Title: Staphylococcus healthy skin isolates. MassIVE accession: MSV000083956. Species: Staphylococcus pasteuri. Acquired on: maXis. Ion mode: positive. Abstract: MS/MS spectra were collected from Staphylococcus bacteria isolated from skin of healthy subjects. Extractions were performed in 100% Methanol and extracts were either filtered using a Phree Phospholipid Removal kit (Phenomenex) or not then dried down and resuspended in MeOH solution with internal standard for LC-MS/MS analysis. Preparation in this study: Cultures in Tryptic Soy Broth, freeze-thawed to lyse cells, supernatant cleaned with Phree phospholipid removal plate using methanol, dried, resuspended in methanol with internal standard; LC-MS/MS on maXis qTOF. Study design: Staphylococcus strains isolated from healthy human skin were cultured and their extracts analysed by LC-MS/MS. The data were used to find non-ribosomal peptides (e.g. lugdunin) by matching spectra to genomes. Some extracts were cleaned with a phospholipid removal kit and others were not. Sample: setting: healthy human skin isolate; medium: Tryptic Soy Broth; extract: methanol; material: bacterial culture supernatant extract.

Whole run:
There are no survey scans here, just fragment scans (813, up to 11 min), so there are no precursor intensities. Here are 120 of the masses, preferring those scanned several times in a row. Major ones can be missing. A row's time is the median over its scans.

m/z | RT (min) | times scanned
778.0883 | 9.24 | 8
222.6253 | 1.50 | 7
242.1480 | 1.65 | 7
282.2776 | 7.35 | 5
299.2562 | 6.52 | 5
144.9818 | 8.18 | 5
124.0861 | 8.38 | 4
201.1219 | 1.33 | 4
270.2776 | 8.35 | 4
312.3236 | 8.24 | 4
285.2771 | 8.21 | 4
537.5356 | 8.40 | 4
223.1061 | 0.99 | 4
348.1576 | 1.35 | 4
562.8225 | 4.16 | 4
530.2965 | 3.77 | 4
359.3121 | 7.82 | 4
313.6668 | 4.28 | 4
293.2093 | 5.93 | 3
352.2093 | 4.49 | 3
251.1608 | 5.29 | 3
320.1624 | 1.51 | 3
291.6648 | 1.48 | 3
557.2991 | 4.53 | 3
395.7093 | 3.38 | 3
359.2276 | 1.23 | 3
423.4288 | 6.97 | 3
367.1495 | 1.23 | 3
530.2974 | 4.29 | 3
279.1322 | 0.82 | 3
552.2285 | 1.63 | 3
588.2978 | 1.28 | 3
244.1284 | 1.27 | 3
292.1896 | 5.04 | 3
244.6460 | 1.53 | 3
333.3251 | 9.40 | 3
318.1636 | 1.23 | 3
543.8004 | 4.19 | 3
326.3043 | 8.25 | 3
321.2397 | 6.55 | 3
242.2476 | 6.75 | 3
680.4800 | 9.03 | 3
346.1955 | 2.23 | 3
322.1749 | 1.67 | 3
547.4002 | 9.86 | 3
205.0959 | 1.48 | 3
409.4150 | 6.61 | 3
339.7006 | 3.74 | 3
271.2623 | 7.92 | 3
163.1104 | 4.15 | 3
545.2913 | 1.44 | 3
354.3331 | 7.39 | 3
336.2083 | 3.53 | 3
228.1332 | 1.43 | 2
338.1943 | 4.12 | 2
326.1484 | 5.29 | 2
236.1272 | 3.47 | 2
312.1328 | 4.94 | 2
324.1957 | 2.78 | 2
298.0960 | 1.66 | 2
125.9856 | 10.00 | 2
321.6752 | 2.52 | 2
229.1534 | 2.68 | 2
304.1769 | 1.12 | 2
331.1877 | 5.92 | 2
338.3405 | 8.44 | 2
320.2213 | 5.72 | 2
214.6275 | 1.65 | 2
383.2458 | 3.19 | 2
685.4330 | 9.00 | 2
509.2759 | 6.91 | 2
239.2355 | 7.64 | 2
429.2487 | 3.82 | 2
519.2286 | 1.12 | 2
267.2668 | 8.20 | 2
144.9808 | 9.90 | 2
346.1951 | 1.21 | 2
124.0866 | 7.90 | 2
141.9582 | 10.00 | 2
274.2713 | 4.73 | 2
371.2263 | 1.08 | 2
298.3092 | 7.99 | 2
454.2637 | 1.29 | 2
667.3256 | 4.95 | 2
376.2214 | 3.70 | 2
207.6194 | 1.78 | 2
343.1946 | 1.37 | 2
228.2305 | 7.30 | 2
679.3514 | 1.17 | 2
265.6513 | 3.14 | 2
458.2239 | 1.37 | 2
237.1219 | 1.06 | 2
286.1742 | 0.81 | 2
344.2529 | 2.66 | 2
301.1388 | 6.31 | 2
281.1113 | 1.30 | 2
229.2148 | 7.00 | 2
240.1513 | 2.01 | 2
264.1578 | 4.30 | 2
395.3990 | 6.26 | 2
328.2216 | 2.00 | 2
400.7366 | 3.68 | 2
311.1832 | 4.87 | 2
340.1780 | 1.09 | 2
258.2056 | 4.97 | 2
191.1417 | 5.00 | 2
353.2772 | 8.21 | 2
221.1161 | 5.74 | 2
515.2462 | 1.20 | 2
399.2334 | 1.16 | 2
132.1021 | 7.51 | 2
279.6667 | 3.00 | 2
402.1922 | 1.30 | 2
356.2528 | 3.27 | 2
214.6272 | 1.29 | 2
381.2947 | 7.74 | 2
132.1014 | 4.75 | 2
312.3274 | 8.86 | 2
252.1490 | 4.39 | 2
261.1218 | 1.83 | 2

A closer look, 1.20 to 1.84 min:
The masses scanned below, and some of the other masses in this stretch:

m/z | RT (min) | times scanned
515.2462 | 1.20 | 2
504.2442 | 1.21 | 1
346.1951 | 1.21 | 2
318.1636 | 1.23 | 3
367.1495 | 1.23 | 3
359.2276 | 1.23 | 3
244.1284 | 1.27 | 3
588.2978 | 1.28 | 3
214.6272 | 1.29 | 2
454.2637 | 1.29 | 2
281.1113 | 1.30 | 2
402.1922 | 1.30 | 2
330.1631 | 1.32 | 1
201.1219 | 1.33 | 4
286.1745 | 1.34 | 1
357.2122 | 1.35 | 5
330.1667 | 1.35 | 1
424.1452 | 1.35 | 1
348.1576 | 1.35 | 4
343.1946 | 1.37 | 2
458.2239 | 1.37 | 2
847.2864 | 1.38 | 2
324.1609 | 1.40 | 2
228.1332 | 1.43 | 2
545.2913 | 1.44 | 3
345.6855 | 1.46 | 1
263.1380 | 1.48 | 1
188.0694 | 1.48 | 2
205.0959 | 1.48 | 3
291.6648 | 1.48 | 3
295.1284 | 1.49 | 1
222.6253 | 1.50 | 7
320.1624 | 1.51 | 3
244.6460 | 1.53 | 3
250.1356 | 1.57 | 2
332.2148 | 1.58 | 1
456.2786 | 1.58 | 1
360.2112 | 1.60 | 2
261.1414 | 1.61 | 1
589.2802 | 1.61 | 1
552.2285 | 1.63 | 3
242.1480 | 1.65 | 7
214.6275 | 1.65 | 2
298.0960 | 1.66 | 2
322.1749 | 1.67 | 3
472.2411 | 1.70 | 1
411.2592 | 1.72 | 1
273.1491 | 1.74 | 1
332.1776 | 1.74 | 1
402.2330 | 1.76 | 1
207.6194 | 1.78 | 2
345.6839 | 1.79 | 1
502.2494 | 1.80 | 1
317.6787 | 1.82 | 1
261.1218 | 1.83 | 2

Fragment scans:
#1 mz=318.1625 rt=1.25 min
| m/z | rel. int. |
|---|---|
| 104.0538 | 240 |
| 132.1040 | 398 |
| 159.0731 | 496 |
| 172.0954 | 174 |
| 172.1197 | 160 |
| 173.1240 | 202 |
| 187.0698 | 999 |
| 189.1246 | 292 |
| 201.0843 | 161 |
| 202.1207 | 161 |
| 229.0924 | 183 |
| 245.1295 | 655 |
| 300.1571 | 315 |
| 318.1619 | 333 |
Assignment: Tentative composition C13H24N3O6+. This scan alone may not settle the call.
Structure candidates for C13H23N3O6 [M+H]+, most likely first: Glu-Gly-Ile, CCC(C)C(NC(=O)CNC(=O)C(N)CCC(=O)O)C(=O)O (0.12); Glu-Gly-Leu, CC(C)CC(NC(=O)CNC(=O)C(N)CCC(=O)O)C(=O)O (0.04); something else (0.84)
Assigned peaks: m/z 318.1619 C13H24N3O6+ (precursor); m/z 300.1571 C13H22N3O5+ (H2O lost); m/z 201.0843 C8H13N2O4+; m/z 189.1246 C8H17N2O3+; m/z 187.0698 C7H11N2O4+; m/z 172.0954 C8H14NO3+

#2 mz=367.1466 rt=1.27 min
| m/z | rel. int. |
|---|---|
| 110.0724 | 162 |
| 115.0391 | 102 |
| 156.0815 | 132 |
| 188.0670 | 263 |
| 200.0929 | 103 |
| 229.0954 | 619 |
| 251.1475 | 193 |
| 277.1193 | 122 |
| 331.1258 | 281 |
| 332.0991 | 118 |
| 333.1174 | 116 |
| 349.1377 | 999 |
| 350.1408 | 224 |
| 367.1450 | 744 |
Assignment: Likely formula C17H22N2O7 ([M+H]+, ion C17H23N2O7+). This scan alone may not settle the call.
Assigned peaks: m/z 349.1377 C17H21N2O6+ (H2O lost); m/z 331.1258 C17H19N2O5+ (2 H2O lost); m/z 277.1193 C14H17N2O4+ (C3H6O3 lost); m/z 229.0954 C13H13N2O2+; m/z 200.0929 C9H14NO4+; m/z 156.0815 C11H10N+; m/z 115.0391 C5H7O3+

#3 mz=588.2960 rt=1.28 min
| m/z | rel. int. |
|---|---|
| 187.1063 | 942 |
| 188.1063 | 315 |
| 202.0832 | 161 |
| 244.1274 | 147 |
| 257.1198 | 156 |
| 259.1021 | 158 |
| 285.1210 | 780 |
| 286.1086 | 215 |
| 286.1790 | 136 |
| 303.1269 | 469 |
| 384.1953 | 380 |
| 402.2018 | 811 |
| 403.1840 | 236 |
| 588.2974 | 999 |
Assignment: Tentative composition C24H42N7O10+. This scan alone may not settle the call.
Assigned peaks: m/z 588.2974 C24H42N7O10+ (precursor); m/z 188.1063 C12H14NO+; m/z 187.1063 C8H15N2O3+

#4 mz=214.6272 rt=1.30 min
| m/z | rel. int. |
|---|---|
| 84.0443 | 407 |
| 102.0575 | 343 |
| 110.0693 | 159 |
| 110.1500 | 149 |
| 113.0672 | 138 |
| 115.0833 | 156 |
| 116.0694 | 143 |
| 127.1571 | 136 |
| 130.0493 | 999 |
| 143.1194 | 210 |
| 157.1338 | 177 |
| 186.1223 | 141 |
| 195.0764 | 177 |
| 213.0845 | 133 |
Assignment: Unassigned.

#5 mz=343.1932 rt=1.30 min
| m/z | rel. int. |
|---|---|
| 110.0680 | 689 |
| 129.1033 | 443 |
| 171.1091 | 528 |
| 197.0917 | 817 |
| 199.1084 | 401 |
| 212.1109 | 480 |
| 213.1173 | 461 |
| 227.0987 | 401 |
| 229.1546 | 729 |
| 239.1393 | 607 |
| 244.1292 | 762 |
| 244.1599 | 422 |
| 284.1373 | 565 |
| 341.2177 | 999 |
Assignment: Tentative composition C15H27N4O5+. This scan alone may not settle the call.
Assigned peaks: m/z 244.1292 C10H18N3O4+ (C5H9NO lost); m/z 239.1393 C12H19N2O3+; m/z 229.1546 C11H21N2O3+; m/z 213.1173 C5H17N4O5+; m/z 199.1084 C9H15N2O3+; m/z 197.0917 C9H13N2O3+; m/z 129.1033 C6H13N2O+

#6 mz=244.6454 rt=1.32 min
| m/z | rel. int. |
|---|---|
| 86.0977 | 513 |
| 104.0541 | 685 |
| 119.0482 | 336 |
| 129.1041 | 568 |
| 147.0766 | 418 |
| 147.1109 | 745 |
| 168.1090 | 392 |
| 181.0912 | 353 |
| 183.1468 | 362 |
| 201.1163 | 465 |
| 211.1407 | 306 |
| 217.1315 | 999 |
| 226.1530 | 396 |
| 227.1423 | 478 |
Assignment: Unassigned.

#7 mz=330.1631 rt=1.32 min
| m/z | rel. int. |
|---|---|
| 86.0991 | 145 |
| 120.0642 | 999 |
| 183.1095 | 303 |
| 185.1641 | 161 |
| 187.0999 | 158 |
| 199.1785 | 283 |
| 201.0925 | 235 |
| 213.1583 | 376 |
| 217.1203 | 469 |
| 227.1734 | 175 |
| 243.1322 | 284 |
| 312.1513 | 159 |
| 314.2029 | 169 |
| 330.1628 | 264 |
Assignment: Tentative composition C14H24N3O6+. This scan alone may not settle the call.
Assigned peaks: m/z 330.1628 C14H24N3O6+ (precursor); m/z 312.1513 C14H22N3O5+ (H2O lost); m/z 243.1322 C11H19N2O4+ (C3H5NO2 lost); m/z 227.1734 C12H23N2O2+; m/z 213.1583 C11H21N2O2+; m/z 201.0925 C13H13O2+; m/z 199.1785 C11H23N2O+; m/z 185.1641 C10H21N2O+; m/z 120.0642 C4H10NO3+

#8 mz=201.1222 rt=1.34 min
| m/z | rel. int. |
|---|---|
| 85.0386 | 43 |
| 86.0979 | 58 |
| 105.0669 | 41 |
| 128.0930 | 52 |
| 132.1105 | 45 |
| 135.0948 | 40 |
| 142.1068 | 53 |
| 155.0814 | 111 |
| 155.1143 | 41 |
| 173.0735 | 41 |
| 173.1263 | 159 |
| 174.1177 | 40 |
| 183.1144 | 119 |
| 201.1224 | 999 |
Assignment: Likely formula C9H16N2O3 ([M+H]+, ion C9H17N2O3+). This scan alone may not settle the call.
Structure candidates for C9H16N2O3 [M+H]+, most likely first: CC(C)CC1N=C(O)C(CO)N=C1O (0.29); Cyclo-(Ile-Ser), CCC(C)C1NC(=O)C(CO)NC1=O (0.14); 1,3-diethyl-6-(hydroxymethyl)piperazine-2,5-dione, CCC1NC(=O)C(CO)N(CC)C1=O (0.05); something else (0.52)
Assigned peaks: m/z 201.1224 C9H17N2O3+ (precursor); m/z 183.1144 C9H15N2O2+ (H2O lost); m/z 173.1263 C8H17N2O2+ (CO lost); m/z 155.0814 C7H11N2O2+ (C2H6O lost); m/z 105.0669 C3H9N2O2+ (C6H8O lost); m/z 86.0979 C5H12N+; m/z 85.0386 C3H5N2O+

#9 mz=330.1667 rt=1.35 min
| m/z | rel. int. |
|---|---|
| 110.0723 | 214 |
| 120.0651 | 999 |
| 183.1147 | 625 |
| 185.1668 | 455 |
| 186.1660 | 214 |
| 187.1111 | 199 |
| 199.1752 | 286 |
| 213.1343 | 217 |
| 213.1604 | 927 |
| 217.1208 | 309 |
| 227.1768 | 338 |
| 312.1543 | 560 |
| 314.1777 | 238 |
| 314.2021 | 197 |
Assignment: Tentative composition C14H24N3O6+. This scan alone may not settle the call.
Assigned peaks: m/z 312.1543 C14H22N3O5+ (H2O lost); m/z 227.1768 C12H23N2O2+; m/z 213.1604 C11H21N2O2+; m/z 187.1111 C13H15O+; m/z 185.1668 C10H21N2O+; m/z 183.1147 C9H15N2O2+; m/z 120.0651 C4H10NO3+

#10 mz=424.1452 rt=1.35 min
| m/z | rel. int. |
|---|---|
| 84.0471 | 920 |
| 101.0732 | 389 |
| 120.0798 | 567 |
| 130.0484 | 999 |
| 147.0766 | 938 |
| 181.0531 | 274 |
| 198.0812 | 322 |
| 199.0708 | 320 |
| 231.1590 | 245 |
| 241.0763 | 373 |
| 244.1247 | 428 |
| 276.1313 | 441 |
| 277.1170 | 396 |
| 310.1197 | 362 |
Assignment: Not annotated.

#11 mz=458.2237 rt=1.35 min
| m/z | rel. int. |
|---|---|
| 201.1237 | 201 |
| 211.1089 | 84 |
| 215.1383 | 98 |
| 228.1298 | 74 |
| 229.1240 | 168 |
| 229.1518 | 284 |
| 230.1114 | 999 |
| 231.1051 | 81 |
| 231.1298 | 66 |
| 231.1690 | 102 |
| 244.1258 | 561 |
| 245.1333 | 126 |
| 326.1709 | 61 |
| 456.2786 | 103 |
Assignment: Likely formula C19H31N5O8 ([M+H]+, ion C19H32N5O8+).
Structure candidates for C19H31N5O8 [M+H]+, most likely first: CC(C)C(NC(=O)C(N)CCC(=O)O)C(=O)N1CCCC1C(=O)NC(CC(N)=O)C(=O)O (in silico) (0.16); something else (0.84)
Assigned peaks: m/z 326.1709 C15H24N3O5+; m/z 244.1258 C5H18N5O6+; m/z 231.1690 C11H23N2O3+; m/z 229.1518 C11H21N2O3+; m/z 229.1240 C15H17O2+; m/z 228.1298 C5H18N5O5+; m/z 215.1383 C10H19N2O3+; m/z 201.1237 C9H17N2O3+

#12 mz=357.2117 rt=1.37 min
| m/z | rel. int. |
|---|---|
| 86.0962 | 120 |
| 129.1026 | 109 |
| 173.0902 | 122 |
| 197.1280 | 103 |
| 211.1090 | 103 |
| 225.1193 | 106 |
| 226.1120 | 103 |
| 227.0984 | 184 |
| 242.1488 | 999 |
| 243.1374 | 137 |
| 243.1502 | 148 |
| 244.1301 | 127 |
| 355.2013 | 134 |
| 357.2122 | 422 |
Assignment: Fragments with one fitting formula: 86.0962 C5H12N+.

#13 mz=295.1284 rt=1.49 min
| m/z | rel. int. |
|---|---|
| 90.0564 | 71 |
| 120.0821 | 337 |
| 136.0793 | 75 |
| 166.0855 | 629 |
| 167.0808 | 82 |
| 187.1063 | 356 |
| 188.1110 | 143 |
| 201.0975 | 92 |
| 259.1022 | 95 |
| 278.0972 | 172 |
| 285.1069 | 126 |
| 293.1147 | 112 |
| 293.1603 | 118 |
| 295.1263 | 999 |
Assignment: Tentatively Glutamylphenylalanine, NC(CCC(=O)NC(Cc1ccccc1)C(=O)O)C(=O)O (C14H18N2O5, [M+H]+). Class: Carboxylic acids and derivatives.
Structure candidates for C14H18N2O5 [M+H]+, most likely first: Glutamylphenylalanine, NC(CCC(=O)NC(Cc1ccccc1)C(=O)O)C(=O)O (0.58); CC(=O)NC(CO)C(=O)NC(Cc1ccccc1)C(=O)O (0.09); 4-amino-4-[(1-carboxy-2-phenylethyl)carbamoyl]butanoic acid, NC(CCC(=O)O)C(=O)NC(Cc1ccccc1)C(=O)O (0.03); something else (0.30)
Assigned peaks: m/z 295.1263 C14H19N2O5+ (precursor); m/z 187.1063 C8H15N2O3+; m/z 167.0808 C8H11N2O2+; m/z 166.0855 C9H12NO2+; m/z 120.0821 C8H10N+; m/z 90.0564 C3H8NO2+

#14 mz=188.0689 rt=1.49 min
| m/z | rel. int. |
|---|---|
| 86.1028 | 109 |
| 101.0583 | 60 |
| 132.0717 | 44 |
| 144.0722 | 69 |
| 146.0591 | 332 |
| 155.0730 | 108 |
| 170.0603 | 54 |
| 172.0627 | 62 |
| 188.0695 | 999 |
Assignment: The ion is C11H10NO2+. This scan alone may not settle the call.

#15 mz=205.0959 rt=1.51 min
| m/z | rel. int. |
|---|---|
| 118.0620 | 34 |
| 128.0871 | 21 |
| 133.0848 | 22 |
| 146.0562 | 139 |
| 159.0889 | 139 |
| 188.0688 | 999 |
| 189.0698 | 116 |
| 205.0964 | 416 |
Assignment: Neutral formula C11H12N2O2 ([M+H]+); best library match Tryptophan, SMILES c1(CC(N)C(=O)O)c[nH]c2ccccc12. Ambiguous: O=C(O)CNCc1c[nH]c2ccccc12 fits too.
Assigned peaks: m/z 205.0964 C11H13N2O2+ (precursor); m/z 188.0688 C11H10NO2+ (NH3 lost)

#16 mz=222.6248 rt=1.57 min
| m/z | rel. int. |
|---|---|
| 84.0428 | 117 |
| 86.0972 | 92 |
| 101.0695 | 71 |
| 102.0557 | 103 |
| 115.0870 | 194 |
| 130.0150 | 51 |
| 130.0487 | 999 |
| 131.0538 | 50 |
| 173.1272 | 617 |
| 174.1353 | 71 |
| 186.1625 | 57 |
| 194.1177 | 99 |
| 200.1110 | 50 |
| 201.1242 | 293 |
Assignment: Not annotated.

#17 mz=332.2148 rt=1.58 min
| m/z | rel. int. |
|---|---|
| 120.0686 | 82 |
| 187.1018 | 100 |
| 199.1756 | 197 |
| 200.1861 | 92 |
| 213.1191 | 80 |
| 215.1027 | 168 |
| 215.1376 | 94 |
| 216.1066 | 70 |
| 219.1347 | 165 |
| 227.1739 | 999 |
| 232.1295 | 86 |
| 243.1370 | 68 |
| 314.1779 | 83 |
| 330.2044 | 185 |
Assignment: Formula candidates: C15H30N3O5+ 0.09.

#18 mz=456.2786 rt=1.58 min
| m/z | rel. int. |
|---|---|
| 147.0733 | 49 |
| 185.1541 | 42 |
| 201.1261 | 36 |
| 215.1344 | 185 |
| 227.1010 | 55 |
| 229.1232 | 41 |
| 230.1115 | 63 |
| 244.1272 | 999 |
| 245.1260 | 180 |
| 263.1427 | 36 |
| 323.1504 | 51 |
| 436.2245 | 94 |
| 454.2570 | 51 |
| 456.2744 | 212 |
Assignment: Likely formula C21H37N5O6 ([M+H]+, ion C21H38N5O6+).
Structure candidates for C21H37N5O6 [M+H]+, most likely first: CCC(C)C(N)C(=O)NC(C(=O)N1CCCC1C(=O)NC(CCC(N)=O)C(=O)O)C(C)C (in silico) (0.06); CC(C)CC(N)C(=O)NC(C(=O)N1CCCC1C(=O)NC(CCC(N)=O)C(=O)O)C(C)C (in silico) (0.04); something else (0.90)
Assigned peaks: m/z 323.1504 C17H23O6+; m/z 229.1232 C15H17O2+; m/z 185.1541 C11H21O2+

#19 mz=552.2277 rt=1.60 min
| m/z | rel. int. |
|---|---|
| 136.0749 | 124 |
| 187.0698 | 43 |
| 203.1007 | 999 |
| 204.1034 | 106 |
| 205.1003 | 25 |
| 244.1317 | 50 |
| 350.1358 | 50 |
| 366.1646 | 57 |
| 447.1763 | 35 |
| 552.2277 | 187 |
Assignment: [M+H]+ of C24H33N5O10; a weak lead is CC(NC(=O)C(N)CC(=O)O)C(=O)NC(Cc1ccc(O)cc1)C(=O)N1CCCC1C(=O)NC(CO)C(=O)O or something close to it. Class: Polypeptides.
Assigned peaks: m/z 552.2277 C24H34N5O10+ (precursor); m/z 136.0749 C8H10NO+

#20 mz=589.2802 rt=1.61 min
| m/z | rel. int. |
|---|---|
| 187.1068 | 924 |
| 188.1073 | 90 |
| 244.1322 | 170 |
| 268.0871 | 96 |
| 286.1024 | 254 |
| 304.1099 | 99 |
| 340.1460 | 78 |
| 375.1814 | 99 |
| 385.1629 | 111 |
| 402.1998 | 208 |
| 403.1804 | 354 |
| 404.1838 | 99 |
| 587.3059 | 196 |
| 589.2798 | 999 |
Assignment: Tentative composition C24H41N6O11+.
Assigned peaks: m/z 589.2798 C24H41N6O11+ (precursor); m/z 286.1024 C11H16N3O6+; m/z 244.1322 C15H18NO2+; m/z 187.1068 C8H15N2O3+

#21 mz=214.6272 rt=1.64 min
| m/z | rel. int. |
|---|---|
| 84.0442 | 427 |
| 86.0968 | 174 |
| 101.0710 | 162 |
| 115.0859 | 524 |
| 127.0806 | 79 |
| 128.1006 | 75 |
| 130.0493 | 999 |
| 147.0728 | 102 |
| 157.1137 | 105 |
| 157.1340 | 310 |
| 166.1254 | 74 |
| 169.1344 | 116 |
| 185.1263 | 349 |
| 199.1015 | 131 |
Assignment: Unassigned.

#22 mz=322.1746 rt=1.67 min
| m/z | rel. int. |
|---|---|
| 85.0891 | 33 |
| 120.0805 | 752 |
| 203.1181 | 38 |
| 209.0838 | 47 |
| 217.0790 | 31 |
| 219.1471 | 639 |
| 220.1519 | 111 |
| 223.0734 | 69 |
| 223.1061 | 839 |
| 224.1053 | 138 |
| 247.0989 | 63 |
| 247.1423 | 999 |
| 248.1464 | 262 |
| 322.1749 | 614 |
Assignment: [M+H]+ of C16H23N3O4; probably Val-Phe-Gly, CC(C)C(N)C(=O)NC(Cc1ccccc1)C(=O)NCC(=O)O or a near isomer. Class: Polypeptides.
Assigned peaks: m/z 322.1749 C16H24N3O4+ (precursor); m/z 247.1423 C14H19N2O2+ (C2H5NO2 lost); m/z 247.0989 C14H15O4+ (C2H9N3 lost); m/z 223.1061 C11H15N2O3+ (C5H9NO lost); m/z 219.1471 C13H19N2O+; m/z 120.0805 C8H10N+

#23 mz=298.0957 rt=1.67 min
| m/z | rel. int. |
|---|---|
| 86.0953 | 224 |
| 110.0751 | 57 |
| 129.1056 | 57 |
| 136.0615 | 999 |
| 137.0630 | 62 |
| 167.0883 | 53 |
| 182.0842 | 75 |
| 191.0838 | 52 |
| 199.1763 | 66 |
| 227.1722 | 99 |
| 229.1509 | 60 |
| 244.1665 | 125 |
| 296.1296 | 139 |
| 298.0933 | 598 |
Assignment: Tentatively 5'-methylthioadenosine, CSCC1OC(n2cnc3c(N)ncnc32)C(O)C1O (C11H15N5O3S, [M+H]+). This scan alone may not settle the call.
Structure candidates for C11H15N5O3S [M+H]+, most likely first: 5'-methylthioadenosine, CSCC1OC(n2cnc3c(N)ncnc32)C(O)C1O (0.53); CSC1C(O)C(CO)OC1n1cnc2c(N)ncnc21 (0.13); CC1(n2cnc3c(N)ncnc32)OC(CO)C(O)C1S (0.04); CC(O)C1OC(n2cnc3c(N)ncnc32)C(S)C1O (0.03); something else (0.27)
Assigned peaks: m/z 298.0933 C11H16N5O3S+ (precursor); m/z 136.0615 C5H6N5+; m/z 86.0953 C5H12N+

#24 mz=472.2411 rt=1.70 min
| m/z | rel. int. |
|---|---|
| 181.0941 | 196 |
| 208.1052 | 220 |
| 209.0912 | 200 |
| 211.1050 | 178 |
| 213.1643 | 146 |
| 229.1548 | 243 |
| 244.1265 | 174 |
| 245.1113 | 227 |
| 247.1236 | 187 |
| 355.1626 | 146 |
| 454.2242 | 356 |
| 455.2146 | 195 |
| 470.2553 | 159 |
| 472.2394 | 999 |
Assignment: Likely formula C20H33N5O8 ([M+H]+, ion C20H34N5O8+). This scan alone may not settle the call.
Assigned peaks: m/z 472.2394 C20H34N5O8+ (precursor); m/z 455.2146 C20H31N4O8+ (NH3 lost); m/z 454.2242 C20H32N5O7+ (H2O lost); m/z 355.1626 C15H23N4O6+; m/z 247.1236 C17H15N2+; m/z 229.1548 C11H21N2O3+; m/z 213.1643 C16H21+; m/z 209.0912 C10H13N2O3+

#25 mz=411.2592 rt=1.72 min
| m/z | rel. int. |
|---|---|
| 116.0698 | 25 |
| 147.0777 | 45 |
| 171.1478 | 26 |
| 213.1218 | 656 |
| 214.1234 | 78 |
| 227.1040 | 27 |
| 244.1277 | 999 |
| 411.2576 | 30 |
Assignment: [M+H]+ of C20H34N4O5; probably CC(C)C(N)C(=O)NC(C(=O)N1CCCC1C(=O)N1CCCC1C(=O)O)C(C)C or a near isomer. Class: Polypeptides.
Assigned peaks: m/z 411.2576 C20H35N4O5+ (precursor); m/z 244.1277 C10H18N3O4+; m/z 213.1218 C10H17N2O3+; m/z 147.0777 C5H11N2O3+

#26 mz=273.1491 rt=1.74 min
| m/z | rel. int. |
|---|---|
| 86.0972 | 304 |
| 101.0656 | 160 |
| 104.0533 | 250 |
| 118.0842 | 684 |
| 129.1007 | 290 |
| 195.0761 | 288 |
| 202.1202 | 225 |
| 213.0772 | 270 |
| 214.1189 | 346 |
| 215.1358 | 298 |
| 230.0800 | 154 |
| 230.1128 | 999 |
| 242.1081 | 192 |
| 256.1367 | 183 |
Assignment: Precursor loses CH5N to 242.1081. Fragments with one fitting formula: 118.0842 C5H12NO2+, 86.0972 C5H12N+.

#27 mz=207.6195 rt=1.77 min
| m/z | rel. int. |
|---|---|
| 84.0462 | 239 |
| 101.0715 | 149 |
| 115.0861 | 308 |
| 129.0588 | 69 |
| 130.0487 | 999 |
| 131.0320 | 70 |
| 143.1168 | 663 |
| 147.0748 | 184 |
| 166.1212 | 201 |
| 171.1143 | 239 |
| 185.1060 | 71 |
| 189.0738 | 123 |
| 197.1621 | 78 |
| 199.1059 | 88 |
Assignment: No annotation.

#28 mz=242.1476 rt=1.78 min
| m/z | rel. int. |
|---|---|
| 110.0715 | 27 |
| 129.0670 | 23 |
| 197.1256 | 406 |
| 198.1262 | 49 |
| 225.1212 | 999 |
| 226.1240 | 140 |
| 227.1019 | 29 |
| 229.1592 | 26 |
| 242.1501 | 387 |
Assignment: Precursor loses NH3 to 225.1212, CH3NO to 197.1256.

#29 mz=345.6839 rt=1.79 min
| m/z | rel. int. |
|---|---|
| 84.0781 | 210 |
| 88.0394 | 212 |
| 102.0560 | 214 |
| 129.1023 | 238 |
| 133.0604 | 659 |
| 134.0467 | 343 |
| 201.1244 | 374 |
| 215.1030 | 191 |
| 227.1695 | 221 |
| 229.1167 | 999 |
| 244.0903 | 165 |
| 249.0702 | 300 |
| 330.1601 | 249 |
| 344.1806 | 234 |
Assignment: Fragments with one fitting formula: 102.0560 C4H8NO2+, 88.0394 C3H6NO2+.

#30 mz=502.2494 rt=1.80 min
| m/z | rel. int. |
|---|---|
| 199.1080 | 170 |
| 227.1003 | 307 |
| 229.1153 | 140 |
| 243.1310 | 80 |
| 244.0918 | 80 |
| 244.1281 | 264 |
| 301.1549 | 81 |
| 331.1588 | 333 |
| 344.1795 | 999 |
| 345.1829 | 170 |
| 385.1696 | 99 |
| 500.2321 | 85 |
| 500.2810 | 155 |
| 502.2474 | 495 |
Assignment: No confident match or formula.

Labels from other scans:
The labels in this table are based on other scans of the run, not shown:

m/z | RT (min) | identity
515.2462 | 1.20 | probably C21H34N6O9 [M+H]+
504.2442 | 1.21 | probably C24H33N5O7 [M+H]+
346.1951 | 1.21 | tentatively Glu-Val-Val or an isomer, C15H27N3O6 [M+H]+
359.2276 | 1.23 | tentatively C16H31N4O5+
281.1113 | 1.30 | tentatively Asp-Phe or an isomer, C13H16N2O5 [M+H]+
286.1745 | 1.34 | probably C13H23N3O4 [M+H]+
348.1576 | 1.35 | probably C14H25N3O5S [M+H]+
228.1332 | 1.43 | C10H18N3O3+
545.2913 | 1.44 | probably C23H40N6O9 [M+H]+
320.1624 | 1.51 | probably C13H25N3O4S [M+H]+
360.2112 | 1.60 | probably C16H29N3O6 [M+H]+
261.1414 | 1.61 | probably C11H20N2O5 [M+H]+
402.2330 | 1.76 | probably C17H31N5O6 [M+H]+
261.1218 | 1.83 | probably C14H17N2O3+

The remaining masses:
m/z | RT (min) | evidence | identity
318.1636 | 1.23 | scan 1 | tentatively C13H24N3O6+
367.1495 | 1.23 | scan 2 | probably C17H22N2O7 [M+H]+
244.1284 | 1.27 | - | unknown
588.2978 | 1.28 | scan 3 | tentatively C24H42N7O10+
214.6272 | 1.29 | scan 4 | unknown
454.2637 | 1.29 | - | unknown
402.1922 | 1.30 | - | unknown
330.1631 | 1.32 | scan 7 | tentatively C14H24N3O6+
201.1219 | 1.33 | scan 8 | probably C9H16N2O3 [M+H]+
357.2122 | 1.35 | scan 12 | unknown
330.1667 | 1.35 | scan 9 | tentatively C14H24N3O6+
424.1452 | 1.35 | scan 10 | unknown
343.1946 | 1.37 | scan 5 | tentatively C15H27N4O5+
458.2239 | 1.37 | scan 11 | probably C19H31N5O8 [M+H]+
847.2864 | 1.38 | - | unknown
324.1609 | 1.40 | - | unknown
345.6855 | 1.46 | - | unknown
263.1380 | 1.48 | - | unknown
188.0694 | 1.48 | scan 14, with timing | probably [M+H-NH3]+ of the molecule that gives 205.0959 (putatively Tryptophan or an isomer)
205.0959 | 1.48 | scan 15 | putatively Tryptophan or an isomer, C11H12N2O2 [M+H]+
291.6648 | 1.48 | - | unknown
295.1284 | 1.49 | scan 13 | tentatively Glutamylphenylalanine, C14H18N2O5 [M+H]+
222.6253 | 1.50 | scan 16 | unknown
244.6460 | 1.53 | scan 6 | unknown
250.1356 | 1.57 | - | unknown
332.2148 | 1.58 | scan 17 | unknown
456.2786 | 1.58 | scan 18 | probably C21H37N5O6 [M+H]+
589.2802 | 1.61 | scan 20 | tentatively C24H41N6O11+
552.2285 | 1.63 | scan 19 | tentatively CC(NC(=O)C(N)CC(=O)O)C(=O)NC(Cc1ccc(O)cc1)C(=O)N1CCCC1C(=O)NC(CO)C(=O)O or an isomer, C24H33N5O10 [M+H]+
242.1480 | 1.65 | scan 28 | unknown
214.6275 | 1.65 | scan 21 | unknown
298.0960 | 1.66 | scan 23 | tentatively 5'-methylthioadenosine, C11H15N5O3S [M+H]+
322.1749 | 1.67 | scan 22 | likely Val-Phe-Gly or an isomer, C16H23N3O4 [M+H]+
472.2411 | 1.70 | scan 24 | probably C20H33N5O8 [M+H]+
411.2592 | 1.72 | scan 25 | likely CC(C)C(N)C(=O)NC(C(=O)N1CCCC1C(=O)N1CCCC1C(=O)O)C(C)C or an isomer, C20H34N4O5 [M+H]+
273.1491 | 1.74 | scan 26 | unknown
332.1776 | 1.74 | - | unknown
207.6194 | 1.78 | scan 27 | unknown
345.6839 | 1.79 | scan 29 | unknown
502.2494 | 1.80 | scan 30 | unknown
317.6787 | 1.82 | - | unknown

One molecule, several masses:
- At 1.48 min, 2 masses probably come from one molecule, putatively Tryptophan or an isomer (C11H12N2O2): 205.0959 [M+H]+ and 188.0694 [M+H-NH3]+.